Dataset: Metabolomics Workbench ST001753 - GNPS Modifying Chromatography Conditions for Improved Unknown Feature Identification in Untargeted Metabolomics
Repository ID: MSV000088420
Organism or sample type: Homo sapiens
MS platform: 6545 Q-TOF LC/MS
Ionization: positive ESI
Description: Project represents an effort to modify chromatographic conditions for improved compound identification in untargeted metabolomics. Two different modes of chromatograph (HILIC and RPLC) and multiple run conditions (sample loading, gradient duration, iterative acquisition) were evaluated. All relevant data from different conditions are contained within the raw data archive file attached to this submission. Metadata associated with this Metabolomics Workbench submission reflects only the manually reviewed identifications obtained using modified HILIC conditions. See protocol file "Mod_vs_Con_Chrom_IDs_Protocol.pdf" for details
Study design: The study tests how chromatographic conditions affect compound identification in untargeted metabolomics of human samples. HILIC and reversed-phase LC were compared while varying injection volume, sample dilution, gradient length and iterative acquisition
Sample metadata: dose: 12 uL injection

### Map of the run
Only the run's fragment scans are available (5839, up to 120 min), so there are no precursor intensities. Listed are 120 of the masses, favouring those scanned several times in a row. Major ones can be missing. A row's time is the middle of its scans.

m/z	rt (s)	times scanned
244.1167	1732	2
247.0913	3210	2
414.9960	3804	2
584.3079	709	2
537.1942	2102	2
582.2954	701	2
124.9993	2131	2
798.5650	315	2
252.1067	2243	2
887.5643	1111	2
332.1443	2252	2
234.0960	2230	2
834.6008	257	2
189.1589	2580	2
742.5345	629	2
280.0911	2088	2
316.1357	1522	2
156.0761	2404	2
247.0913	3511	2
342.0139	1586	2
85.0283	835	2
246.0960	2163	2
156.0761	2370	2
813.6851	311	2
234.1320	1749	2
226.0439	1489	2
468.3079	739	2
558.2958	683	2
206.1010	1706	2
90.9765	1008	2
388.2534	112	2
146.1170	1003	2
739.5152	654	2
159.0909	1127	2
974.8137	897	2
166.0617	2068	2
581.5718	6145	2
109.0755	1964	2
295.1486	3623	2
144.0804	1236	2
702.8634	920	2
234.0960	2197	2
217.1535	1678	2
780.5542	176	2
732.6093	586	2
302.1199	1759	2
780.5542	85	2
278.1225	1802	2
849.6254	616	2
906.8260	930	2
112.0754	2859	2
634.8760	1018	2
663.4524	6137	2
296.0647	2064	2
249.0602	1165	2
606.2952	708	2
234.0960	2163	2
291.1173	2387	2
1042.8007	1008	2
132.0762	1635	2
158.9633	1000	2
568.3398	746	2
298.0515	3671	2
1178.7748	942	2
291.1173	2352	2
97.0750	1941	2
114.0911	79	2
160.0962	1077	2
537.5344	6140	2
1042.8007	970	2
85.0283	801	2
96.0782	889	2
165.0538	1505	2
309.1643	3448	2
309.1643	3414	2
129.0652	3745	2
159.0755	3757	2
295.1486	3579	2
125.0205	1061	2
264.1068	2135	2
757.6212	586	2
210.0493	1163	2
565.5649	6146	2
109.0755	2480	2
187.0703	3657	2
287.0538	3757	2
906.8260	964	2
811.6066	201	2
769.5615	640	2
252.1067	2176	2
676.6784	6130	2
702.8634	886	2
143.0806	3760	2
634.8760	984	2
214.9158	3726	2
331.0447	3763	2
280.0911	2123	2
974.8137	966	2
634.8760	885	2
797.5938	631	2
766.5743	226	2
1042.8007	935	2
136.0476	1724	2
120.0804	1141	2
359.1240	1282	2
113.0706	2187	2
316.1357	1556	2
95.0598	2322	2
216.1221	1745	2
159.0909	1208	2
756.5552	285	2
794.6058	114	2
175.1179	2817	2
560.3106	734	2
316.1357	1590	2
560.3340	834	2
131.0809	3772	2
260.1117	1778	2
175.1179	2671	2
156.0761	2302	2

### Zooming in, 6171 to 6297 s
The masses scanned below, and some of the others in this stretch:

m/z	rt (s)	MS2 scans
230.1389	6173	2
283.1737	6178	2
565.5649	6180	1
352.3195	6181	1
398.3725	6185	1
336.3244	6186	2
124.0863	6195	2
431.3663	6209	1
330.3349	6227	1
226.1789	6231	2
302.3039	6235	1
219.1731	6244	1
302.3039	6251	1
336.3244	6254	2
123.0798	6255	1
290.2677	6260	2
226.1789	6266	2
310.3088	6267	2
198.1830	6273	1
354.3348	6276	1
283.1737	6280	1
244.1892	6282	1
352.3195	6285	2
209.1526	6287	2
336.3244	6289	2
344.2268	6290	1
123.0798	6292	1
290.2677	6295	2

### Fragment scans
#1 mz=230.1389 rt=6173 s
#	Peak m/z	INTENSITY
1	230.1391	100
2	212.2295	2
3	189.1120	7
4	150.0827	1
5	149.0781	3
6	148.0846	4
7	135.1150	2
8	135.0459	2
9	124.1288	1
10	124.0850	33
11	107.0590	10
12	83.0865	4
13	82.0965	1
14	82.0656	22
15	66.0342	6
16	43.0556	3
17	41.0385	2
The ion is C12H16N5+. This scan alone may not settle the call. Confidence 0.98.
Fragment ions:
  41.0385: C3H5+ (C9H11N5 lost)
  66.0342: C4H4N+ (C8H12N4 lost)
  82.0656: C5H8N+ (C7H8N4 lost)
  83.0865: C6H11+ (C6H5N5 lost)
  107.0590: C6H7N2+ (C6H9N3 lost)
  189.1120: C10H13N4+ (C2H3N lost)
  230.1391: C12H16N5+ precursor

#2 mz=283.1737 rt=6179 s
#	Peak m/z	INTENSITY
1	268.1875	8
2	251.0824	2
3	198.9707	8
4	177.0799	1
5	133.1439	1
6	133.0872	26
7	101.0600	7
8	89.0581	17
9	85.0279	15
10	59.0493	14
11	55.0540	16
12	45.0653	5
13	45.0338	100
Likely Hexaethylene glycol, OCCOCCOCCOCCOCCOCCO or a close isomer (C12H26O7, [M+H]+). Confidence 0.89.
Structure candidates for C12H26O7 [M+H]+, most likely first:
  Hexaethylene glycol, OCCOCCOCCOCCOCCOCCO (0.45)
  not listed (0.55)
Fragment ions:
  45.0338: C2H5O+
  55.0540: C4H7+
  59.0493: C3H7O+
  85.0279: C4H5O2+
  101.0600: C5H9O2+

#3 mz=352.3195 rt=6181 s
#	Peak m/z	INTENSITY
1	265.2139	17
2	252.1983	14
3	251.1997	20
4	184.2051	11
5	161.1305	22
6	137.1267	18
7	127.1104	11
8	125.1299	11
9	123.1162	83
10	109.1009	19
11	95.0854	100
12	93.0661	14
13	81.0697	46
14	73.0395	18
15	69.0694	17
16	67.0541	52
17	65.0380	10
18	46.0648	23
C22H42NO2+; most likely C22H41NO2 as [M+H]+. No structure assigned. Confidence 0.85.
Fragment ions:
  46.0648: C2H8N+
  65.0380: C5H5+
  67.0541: C5H7+
  69.0694: C5H9+
  81.0697: C6H9+
  95.0854: C7H11+
  109.1009: C8H13+
  123.1162: C9H15+
  127.1104: C8H15O+
  184.2051: C12H26N+ (C10H16O2 lost)
  251.1997: C16H27O2+ (C6H15N lost)
  265.2139: C17H29O2+ (C5H13N lost)

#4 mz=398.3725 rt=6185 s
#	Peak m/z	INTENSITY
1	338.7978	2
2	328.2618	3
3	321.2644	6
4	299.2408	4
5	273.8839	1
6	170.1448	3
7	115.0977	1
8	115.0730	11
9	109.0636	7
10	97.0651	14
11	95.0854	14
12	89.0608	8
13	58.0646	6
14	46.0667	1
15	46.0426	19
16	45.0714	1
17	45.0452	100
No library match. Tentative formulas, best first: C23H48N3O2+ 0.41. By mass alone: 97.0651 C6H9O+, 95.0854 C7H11+, 58.0646 C3H8N+.

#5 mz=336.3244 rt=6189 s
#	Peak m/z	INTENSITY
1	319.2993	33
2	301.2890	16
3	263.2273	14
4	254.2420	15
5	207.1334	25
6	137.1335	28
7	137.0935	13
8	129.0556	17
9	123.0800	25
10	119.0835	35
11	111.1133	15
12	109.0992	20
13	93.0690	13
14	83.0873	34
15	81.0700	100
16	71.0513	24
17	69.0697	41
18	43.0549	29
The ion is C22H42NO+. Confidence 0.94.
Fragment ions:
  43.0549: C3H7+
  69.0697: C5H9+
  81.0700: C6H9+
  93.0690: C7H9+
  123.0800: C8H11O+
  301.2890: C22H37+ (H2O + NH3 lost)
  319.2993: C22H39O+ (NH3 lost)

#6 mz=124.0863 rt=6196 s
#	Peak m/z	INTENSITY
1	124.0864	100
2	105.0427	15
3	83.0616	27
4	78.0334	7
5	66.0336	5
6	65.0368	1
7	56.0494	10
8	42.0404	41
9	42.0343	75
The ion is C6H10N3+. This scan alone may not settle the call. Confidence 0.98.
Fragment ions:
  42.0343: C2H4N+ (C4H6N2 lost)
  56.0494: C3H6N+ (C3H4N2 lost)
  66.0336: C4H4N+ (C2H6N2 lost)
  78.0334: C5H4N+ (CH6N2 lost)
  124.0864: C6H10N3+ precursor

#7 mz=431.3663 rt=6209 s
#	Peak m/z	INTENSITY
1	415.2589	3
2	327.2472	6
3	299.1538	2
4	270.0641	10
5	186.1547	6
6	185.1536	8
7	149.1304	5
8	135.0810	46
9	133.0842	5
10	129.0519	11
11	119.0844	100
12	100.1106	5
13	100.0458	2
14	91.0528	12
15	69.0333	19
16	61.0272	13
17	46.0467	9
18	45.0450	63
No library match. Formula: undetermined. By mass alone: 135.0810 C9H11O+, 61.0272 C2H5O2+.

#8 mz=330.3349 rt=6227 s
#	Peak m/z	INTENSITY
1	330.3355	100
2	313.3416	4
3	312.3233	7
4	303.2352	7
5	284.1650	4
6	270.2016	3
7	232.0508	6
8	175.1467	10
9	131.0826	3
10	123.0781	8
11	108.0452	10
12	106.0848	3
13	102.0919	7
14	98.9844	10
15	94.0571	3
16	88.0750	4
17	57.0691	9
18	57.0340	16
Tentative composition C20H44NO2+.

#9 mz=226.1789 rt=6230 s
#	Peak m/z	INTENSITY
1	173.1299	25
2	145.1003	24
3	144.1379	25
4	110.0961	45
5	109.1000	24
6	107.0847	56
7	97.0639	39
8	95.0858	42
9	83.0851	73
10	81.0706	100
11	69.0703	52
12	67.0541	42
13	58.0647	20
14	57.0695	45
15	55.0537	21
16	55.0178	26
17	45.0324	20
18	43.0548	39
The ion is C13H24NO2+. This scan alone may not settle the call. Confidence 0.97.
Fragment ions:
  43.0548: C3H7+ (C10H17NO2 lost)
  45.0324: C2H5O+ (C11H19NO lost)
  55.0178: C3H3O+ (C10H21NO lost)
  55.0537: C4H7+ (C9H17NO2 lost)
  57.0695: C4H9+ (C9H15NO2 lost)
  58.0647: C3H8N+ (C10H16O2 lost)
  67.0541: C5H7+ (C8H17NO2 lost)
  69.0703: C5H9+ (C8H15NO2 lost)
  81.0706: C6H9+ (C7H15NO2 lost)
  83.0851: C6H11+ (C7H13NO2 lost)
  95.0858: C7H11+ (C6H13NO2 lost)
  97.0639: C6H9O+ (C7H15NO lost)
  107.0847: C8H11+ (C5H13NO2 lost)
  109.1000: C8H13+ (C5H11NO2 lost)
  110.0961: C7H12N+ (C6H12O2 lost)
  144.1379: C8H18NO+ (C5H6O lost)
  145.1003: C11H13+

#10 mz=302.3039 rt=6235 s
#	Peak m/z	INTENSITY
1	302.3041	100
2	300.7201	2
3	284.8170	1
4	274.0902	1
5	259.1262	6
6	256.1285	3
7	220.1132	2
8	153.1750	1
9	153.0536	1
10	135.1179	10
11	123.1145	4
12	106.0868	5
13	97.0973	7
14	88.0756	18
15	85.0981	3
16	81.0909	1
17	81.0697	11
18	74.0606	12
The ion is C18H40NO2+. Confidence 0.94.
Fragment ions:
  74.0606: C3H8NO+
  81.0697: C6H9+
  88.0756: C4H10NO+
  106.0868: C4H12NO2+ (C14H28 lost)
  302.3041: C18H40NO2+ precursor

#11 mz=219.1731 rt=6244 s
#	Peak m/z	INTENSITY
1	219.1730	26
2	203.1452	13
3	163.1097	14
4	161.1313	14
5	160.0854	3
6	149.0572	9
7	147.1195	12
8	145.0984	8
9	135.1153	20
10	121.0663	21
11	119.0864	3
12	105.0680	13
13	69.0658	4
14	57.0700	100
The ion is C15H23O+. This scan alone may not settle the call. Confidence 0.98.
Structure candidates, most likely first:
  C=C1C=C(C(C)(C)C)C(=O)C(C(C)(C)C)=C1 as [M+H]+ (0.15)
  3,5-Di-tert-butyl-4-hydroxybenzyl alcohol, CC(C)(C)c1cc(CO)cc(C(C)(C)C)c1O as [M+H-H2O]+ (0.10)
  3,5-Di-tert-butylbenzaldehyde, CC(C)(C)c1cc(C=O)cc(C(C)(C)C)c1 as [M+H]+ (0.08)
  not listed (0.67)
Fragment ions:
  57.0700: C4H9+ (C11H14O lost)
  161.1313: C12H17+ (C3H6O lost)
  219.1730: C15H23O+ precursor

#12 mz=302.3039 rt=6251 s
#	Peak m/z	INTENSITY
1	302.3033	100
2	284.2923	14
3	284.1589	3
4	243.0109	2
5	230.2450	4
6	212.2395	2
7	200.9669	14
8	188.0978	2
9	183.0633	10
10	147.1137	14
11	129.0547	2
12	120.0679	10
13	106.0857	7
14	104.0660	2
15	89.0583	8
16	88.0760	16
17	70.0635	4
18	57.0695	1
C18H40NO2+; most likely C18H39NO2 as [M+H]+. No structure assigned.

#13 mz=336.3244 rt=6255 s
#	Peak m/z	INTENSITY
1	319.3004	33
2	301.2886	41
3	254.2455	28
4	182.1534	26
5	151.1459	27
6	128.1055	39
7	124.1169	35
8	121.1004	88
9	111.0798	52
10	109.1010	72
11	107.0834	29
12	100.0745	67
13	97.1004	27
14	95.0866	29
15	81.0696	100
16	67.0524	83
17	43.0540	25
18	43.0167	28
Tentatively the lipid FA 22:2 amide (C22H41NO, [M+H]+). Confidence 0.58.
Fragment ions:
  43.0167: C2H3O+
  43.0540: C3H7+
  81.0696: C6H9+
  97.1004: C7H13+
  100.0745: C5H10NO+
  109.1010: C8H13+
  111.0798: C7H11O+
  121.1004: C9H13+
  182.1534: C11H20NO+ (C11H22 lost)
  301.2886: C22H37+ (H2O + NH3 lost)
  319.3004: C22H39O+ (NH3 lost)

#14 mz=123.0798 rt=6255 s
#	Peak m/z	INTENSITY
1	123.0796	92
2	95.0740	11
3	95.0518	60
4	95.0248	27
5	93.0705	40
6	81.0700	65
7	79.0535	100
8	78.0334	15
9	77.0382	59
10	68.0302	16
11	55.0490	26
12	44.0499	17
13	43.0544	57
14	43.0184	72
C8H11O+; most likely C8H10O as [M+H]+. No structure assigned. Confidence 0.86.
Structure candidates for C8H10O [M+H]+, most likely first:
  bicyclo[4.2.0]oct-2-en-7-one, O=C1CC2C=CCCC12 (0.16)
  bicyclo[2.2.2]oct-1(6)-en-2-one, O=C1CC2CC=C1CC2 (0.07)
  2-(5-methylcyclopenten-1-yl)ethenone, CC1CCC=C1C=C=O (0.06)
  bicyclo[3.1.1]hept-3-ene-2-carbaldehyde, O=CC1C=CC2CC1C2 (0.04)
  not listed (0.67)
Fragment ions:
  43.0184: C2H3O+ (C6H8 lost)
  43.0544: C3H7+ (C5H4O lost)
  77.0382: C6H5+ (C2H6O lost)
  79.0535: C6H7+ (C2H4O lost)
  81.0700: C6H9+ (C2H2O lost)
  93.0705: C7H9+ (CH2O lost)
  123.0796: C8H11O+ precursor

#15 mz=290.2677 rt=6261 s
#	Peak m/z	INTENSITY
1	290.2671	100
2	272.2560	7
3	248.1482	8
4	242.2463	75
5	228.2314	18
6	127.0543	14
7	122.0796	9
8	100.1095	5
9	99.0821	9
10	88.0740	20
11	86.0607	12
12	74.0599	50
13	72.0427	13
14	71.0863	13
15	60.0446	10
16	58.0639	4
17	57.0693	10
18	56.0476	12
[M+H]+ of C16H35NO3; a weak lead is N,N-bis(2-hydroxyethyl)dodecan-1-amine oxide, CCCCCCCCCCCC[N+]([O-])(CCO)CCO or something close to it. Confidence 0.50.
Structure candidates for C16H35NO3 [M+H]+, most likely first:
  N,N-bis(2-hydroxyethyl)dodecan-1-amine oxide, CCCCCCCCCCCC[N+]([O-])(CCO)CCO (0.29)
  not listed (0.71)
Fragment ions:
  57.0693: C4H9+
  58.0639: C3H8N+
  60.0446: C2H6NO+
  71.0863: C5H11+
  74.0599: C3H8NO+
  86.0607: C4H8NO+
  228.2314: C14H30NO+ (C2H6O2 lost)
  242.2463: C15H32NO+ (CH4O2 lost)
  272.2560: C16H34NO2+ (H2O lost)
  290.2671: C16H36NO3+ precursor

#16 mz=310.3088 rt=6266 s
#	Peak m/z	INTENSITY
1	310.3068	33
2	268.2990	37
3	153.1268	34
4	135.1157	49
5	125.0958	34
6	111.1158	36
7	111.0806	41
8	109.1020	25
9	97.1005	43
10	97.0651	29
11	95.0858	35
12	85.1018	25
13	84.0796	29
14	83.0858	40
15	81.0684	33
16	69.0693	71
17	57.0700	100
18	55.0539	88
Tentatively the lipid FA 20:1 amide (C20H39NO, [M+H]+). Confidence 0.57.
Fragment ions:
  55.0539: C4H7+
  57.0700: C4H9+
  69.0693: C5H9+
  83.0858: C6H11+
  84.0796: C5H10N+
  85.1018: C6H13+
  95.0858: C7H11+
  97.0651: C6H9O+
  97.1005: C7H13+
  109.1020: C8H13+
  111.0806: C7H11O+ (C13H29N lost)
  111.1158: C8H15+ (C12H25NO lost)
  125.0958: C8H13O+ (C12H27N lost)
  135.1157: C10H15+
  153.1268: C10H17O+ (C10H23N lost)
  268.2990: C18H38N+ (C2H2O lost)
  310.3068: C20H40NO+ precursor

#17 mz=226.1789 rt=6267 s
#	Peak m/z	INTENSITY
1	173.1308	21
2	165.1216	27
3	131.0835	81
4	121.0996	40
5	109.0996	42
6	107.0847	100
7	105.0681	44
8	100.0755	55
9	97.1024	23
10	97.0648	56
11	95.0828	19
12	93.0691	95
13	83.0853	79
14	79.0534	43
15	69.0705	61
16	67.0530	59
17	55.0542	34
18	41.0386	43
The ion is C13H24NO2+. This scan alone may not settle the call. Confidence 0.98.
Fragment ions:
  41.0386: C3H5+ (C10H19NO2 lost)
  55.0542: C4H7+ (C9H17NO2 lost)
  67.0530: C5H7+ (C8H17NO2 lost)
  69.0705: C5H9+ (C8H15NO2 lost)
  79.0534: C6H7+ (C7H17NO2 lost)
  83.0853: C6H11+ (C7H13NO2 lost)
  93.0691: C7H9+ (C6H15NO2 lost)
  97.0648: C6H9O+ (C7H15NO lost)
  100.0755: C5H10NO+ (C8H14O lost)
  107.0847: C8H11+ (C5H13NO2 lost)

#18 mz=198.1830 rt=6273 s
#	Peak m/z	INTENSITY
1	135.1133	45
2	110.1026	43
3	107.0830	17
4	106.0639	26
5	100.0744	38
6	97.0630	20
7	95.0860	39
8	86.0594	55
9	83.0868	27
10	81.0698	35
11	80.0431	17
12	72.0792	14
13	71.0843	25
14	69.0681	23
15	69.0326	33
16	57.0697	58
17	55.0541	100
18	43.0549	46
Tentative composition C12H24NO+. This scan alone may not settle the call. Confidence 0.65.
Structure candidates for C12H23NO [M+H]+, most likely first:
  Azacyclotridecan-2-one, O=C1CCCCCCCCCCCN1 (0.12)
  not listed (0.88)
Fragment ions:
  43.0549: C3H7+ (C9H17NO lost)
  55.0541: C4H7+ (C8H17NO lost)
  57.0697: C4H9+ (C8H15NO lost)
  69.0326: C4H5O+ (C8H19N lost)
  71.0843: C5H11+ (C7H13NO lost)
  81.0698: C6H9+ (C6H15NO lost)
  86.0594: C4H8NO+ (C8H16 lost)
  95.0860: C7H11+ (C5H13NO lost)
  100.0744: C5H10NO+ (C7H14 lost)

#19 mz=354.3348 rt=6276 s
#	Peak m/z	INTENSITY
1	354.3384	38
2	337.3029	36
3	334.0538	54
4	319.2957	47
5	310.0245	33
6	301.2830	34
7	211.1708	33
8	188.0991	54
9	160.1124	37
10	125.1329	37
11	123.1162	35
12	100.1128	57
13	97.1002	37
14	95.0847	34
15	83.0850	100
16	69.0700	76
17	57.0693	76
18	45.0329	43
Tentative composition C22H44NO2+.

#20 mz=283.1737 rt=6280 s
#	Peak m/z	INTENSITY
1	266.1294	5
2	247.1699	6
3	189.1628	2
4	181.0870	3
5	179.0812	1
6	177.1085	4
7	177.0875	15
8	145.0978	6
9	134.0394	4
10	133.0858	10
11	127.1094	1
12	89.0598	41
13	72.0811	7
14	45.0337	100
Tentative composition C12H27O7+. This ion alone may not settle the call. Confidence 0.76.
Fragment ions:
  45.0337: C2H5O+
  89.0598: C4H9O2+ (C8H18O5 lost)
  133.0858: C6H13O3+ (C6H14O4 lost)

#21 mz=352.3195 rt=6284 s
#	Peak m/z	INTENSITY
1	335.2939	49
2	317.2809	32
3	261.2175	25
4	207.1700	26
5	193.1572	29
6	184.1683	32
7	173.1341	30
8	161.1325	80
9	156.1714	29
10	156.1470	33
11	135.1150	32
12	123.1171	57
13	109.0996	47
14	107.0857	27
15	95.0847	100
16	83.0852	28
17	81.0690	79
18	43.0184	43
Tentative composition C22H42NO2+. Confidence 0.83.
Fragment ions:
  43.0184: C2H3O+
  81.0690: C6H9+
  83.0852: C6H11+
  95.0847: C7H11+
  107.0857: C8H11+
  123.1171: C9H15+
  161.1325: C12H17+
  184.1683: C11H22NO+ (C11H20O lost)
  193.1572: C13H21O+ (C9H21NO lost)
  335.2939: C22H39O2+ (NH3 lost)

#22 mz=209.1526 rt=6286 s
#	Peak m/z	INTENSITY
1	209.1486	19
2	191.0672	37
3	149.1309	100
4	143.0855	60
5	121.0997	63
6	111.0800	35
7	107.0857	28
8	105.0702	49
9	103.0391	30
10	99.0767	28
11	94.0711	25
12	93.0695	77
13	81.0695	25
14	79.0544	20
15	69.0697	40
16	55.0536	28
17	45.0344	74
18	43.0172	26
C13H21O2+; most likely C13H20O2 as [M+H]+. No structure assigned. Confidence 0.91.
Fragment ions:
  43.0172: C2H3O+ (C11H18O lost)
  45.0344: C2H5O+ (C11H16O lost)
  55.0536: C4H7+ (C9H14O2 lost)
  69.0697: C5H9+ (C8H12O2 lost)
  79.0544: C6H7+ (C7H14O2 lost)
  81.0695: C6H9+ (C7H12O2 lost)
  93.0695: C7H9+ (C6H12O2 lost)
  105.0702: C8H9+ (C5H12O2 lost)
  107.0857: C8H11+ (C5H10O2 lost)
  111.0800: C7H11O+ (C6H10O lost)
  143.0855: C11H11+

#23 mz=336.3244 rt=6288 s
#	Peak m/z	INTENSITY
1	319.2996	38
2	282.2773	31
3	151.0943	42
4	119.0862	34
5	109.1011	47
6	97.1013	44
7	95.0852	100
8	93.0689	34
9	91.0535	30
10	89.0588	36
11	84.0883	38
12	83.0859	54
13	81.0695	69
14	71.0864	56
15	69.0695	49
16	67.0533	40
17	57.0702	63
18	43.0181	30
Tentative composition C22H42NO+. Confidence 0.73.
Fragment ions:
  43.0181: C2H3O+
  57.0702: C4H9+
  67.0533: C5H7+
  69.0695: C5H9+
  71.0864: C5H11+
  81.0695: C6H9+
  83.0859: C6H11+
  91.0535: C7H7+
  93.0689: C7H9+
  95.0852: C7H11+
  97.1013: C7H13+
  109.1011: C8H13+
  119.0862: C9H11+
  282.2773: C18H36NO+ (C4H6 lost)
  319.2996: C22H39O+ (NH3 lost)

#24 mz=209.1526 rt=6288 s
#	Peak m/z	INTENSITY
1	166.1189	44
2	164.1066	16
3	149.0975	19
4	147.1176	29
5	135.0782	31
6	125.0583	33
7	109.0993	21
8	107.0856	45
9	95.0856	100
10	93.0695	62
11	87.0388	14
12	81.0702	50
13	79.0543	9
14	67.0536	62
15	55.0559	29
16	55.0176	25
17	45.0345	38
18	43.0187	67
C13H21O2+; most likely C13H20O2 as [M+H]+. No structure assigned. Confidence 0.79.
Fragment ions:
  43.0187: C2H3O+ (C11H18O lost)
  45.0345: C2H5O+ (C11H16O lost)
  55.0176: C3H3O+ (C10H18O lost)
  67.0536: C5H7+ (C8H14O2 lost)
  79.0543: C6H7+ (C7H14O2 lost)
  81.0702: C6H9+ (C7H12O2 lost)
  93.0695: C7H9+ (C6H12O2 lost)
  95.0856: C7H11+ (C6H10O2 lost)
  107.0856: C8H11+ (C5H10O2 lost)
  147.1176: C11H15+ (C2H6O2 lost)

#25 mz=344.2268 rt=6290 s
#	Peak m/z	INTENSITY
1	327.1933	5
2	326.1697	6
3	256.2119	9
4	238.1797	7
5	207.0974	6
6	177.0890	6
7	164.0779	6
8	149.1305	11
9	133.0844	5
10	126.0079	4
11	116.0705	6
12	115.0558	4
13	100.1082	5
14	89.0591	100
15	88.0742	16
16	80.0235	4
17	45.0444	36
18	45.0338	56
[M+NH4]+ of C14H30O8; best candidate, uncertain: heptaethylene glycol, OCCOCCOCCOCCOCCOCCOCCO. This scan alone may not settle the call. Confidence 0.51.
Structure candidates for C14H30O8 [M+NH4]+, most likely first:
  heptaethylene glycol, OCCOCCOCCOCCOCCOCCOCCO (0.51)
  not listed (0.49)
Fragment ions:
  45.0338: C2H5O+
  89.0591: C4H9O2+

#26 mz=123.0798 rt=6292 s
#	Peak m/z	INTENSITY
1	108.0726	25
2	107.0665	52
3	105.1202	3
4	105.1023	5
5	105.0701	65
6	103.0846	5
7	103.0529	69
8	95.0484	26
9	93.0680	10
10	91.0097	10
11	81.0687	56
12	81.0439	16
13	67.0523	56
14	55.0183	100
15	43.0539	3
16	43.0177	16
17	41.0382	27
C8H11O+; most likely C8H10O as [M+H]+. No structure assigned. Confidence 0.82.
Structure candidates for C8H10O [M+H]+, most likely first:
  cyclohepta-1,3,6-trien-1-ylmethanol, OCC1=CC=CCC=C1 (0.05)
  2,3-dimethylidene-7-oxabicyclo[2.2.1]heptane, C=C1C(=C)C2CCC1O2 (0.04)
  9-oxabicyclo[4.2.1]nona-2,4-diene, C1=CC2CCC(C=C1)O2 (0.03)
  not listed (0.88)
Fragment ions:
  41.0382: C3H5+ (C5H6O lost)
  43.0177: C2H3O+ (C6H8 lost)
  55.0183: C3H3O+ (C5H8 lost)
  81.0687: C6H9+ (C2H2O lost)
  95.0484: C6H7O+ (C2H4 lost)
  105.0701: C8H9+ (H2O lost)

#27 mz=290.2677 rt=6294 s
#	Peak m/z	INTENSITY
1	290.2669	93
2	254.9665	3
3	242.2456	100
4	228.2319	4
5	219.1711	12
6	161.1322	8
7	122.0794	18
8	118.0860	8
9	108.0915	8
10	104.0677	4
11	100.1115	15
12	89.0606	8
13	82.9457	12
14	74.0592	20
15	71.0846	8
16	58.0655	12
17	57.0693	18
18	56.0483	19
The ion is C16H36NO3+. This scan alone may not settle the call.

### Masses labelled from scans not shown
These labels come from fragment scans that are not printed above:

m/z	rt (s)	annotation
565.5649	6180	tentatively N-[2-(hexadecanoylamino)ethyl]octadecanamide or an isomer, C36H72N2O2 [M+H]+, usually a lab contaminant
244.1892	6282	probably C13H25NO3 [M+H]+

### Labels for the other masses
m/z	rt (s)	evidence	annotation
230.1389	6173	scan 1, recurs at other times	probably C12H16N5+ (perhaps background, or a peak's tail)
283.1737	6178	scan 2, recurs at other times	likely Hexaethylene glycol or an isomer, C12H26O7 [M+H]+, usually a lab contaminant (perhaps background, or a peak's tail)
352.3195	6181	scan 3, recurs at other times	probably C22H41NO2 [M+H]+ (perhaps background, or a peak's tail)
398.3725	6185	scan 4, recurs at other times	unassigned (perhaps background, or a peak's tail)
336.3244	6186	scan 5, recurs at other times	C22H42NO+ (perhaps background, or a peak's tail)
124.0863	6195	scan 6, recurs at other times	probably C6H10N3+ (perhaps background, or a peak's tail)
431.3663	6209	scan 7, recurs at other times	unassigned (perhaps background, or a peak's tail)
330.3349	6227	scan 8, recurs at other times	tentatively C20H44NO2+ (perhaps background, or a peak's tail)
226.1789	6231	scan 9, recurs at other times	probably C13H24NO2+ (perhaps background, or a peak's tail)
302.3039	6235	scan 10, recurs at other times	C18H40NO2+ (perhaps background, or a peak's tail)
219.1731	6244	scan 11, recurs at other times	probably C15H23O+ (perhaps background, or a peak's tail)
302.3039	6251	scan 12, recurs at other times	probably C18H39NO2 [M+H]+ (perhaps background, or a peak's tail)
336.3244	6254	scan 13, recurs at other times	tentatively FA 22:2 amide, C22H41NO [M+H]+, usually a lab contaminant (perhaps background, or a peak's tail)
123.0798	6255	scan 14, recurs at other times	probably C8H10O [M+H]+ (perhaps background, or a peak's tail)
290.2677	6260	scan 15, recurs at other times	tentatively N,N-bis(2-hydroxyethyl)dodecan-1-amine oxide or an isomer, C16H35NO3 [M+H]+, usually a lab contaminant (perhaps background, or a peak's tail)
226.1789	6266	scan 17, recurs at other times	probably C13H24NO2+ (perhaps background, or a peak's tail)
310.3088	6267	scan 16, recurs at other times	tentatively FA 20:1 amide, C20H39NO [M+H]+ (perhaps background, or a peak's tail)
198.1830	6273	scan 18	tentatively C12H24NO+
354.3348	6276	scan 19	tentatively C22H44NO2+
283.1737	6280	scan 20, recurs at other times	tentatively C12H27O7+ (perhaps background, or a peak's tail)
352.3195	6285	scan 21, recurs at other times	tentatively C22H42NO2+ (perhaps background, or a peak's tail)
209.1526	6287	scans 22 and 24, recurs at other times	probably C13H20O2 [M+H]+ (perhaps background, or a peak's tail)
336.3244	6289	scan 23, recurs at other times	tentatively C22H42NO+ (perhaps background, or a peak's tail)
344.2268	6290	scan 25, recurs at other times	tentatively heptaethylene glycol, C14H30O8 [M+NH4]+, usually a lab contaminant (perhaps background, or a peak's tail)
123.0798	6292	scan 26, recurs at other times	probably C8H10O [M+H]+ (perhaps background, or a peak's tail)
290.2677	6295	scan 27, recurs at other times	probably C16H36NO3+ (perhaps background, or a peak's tail)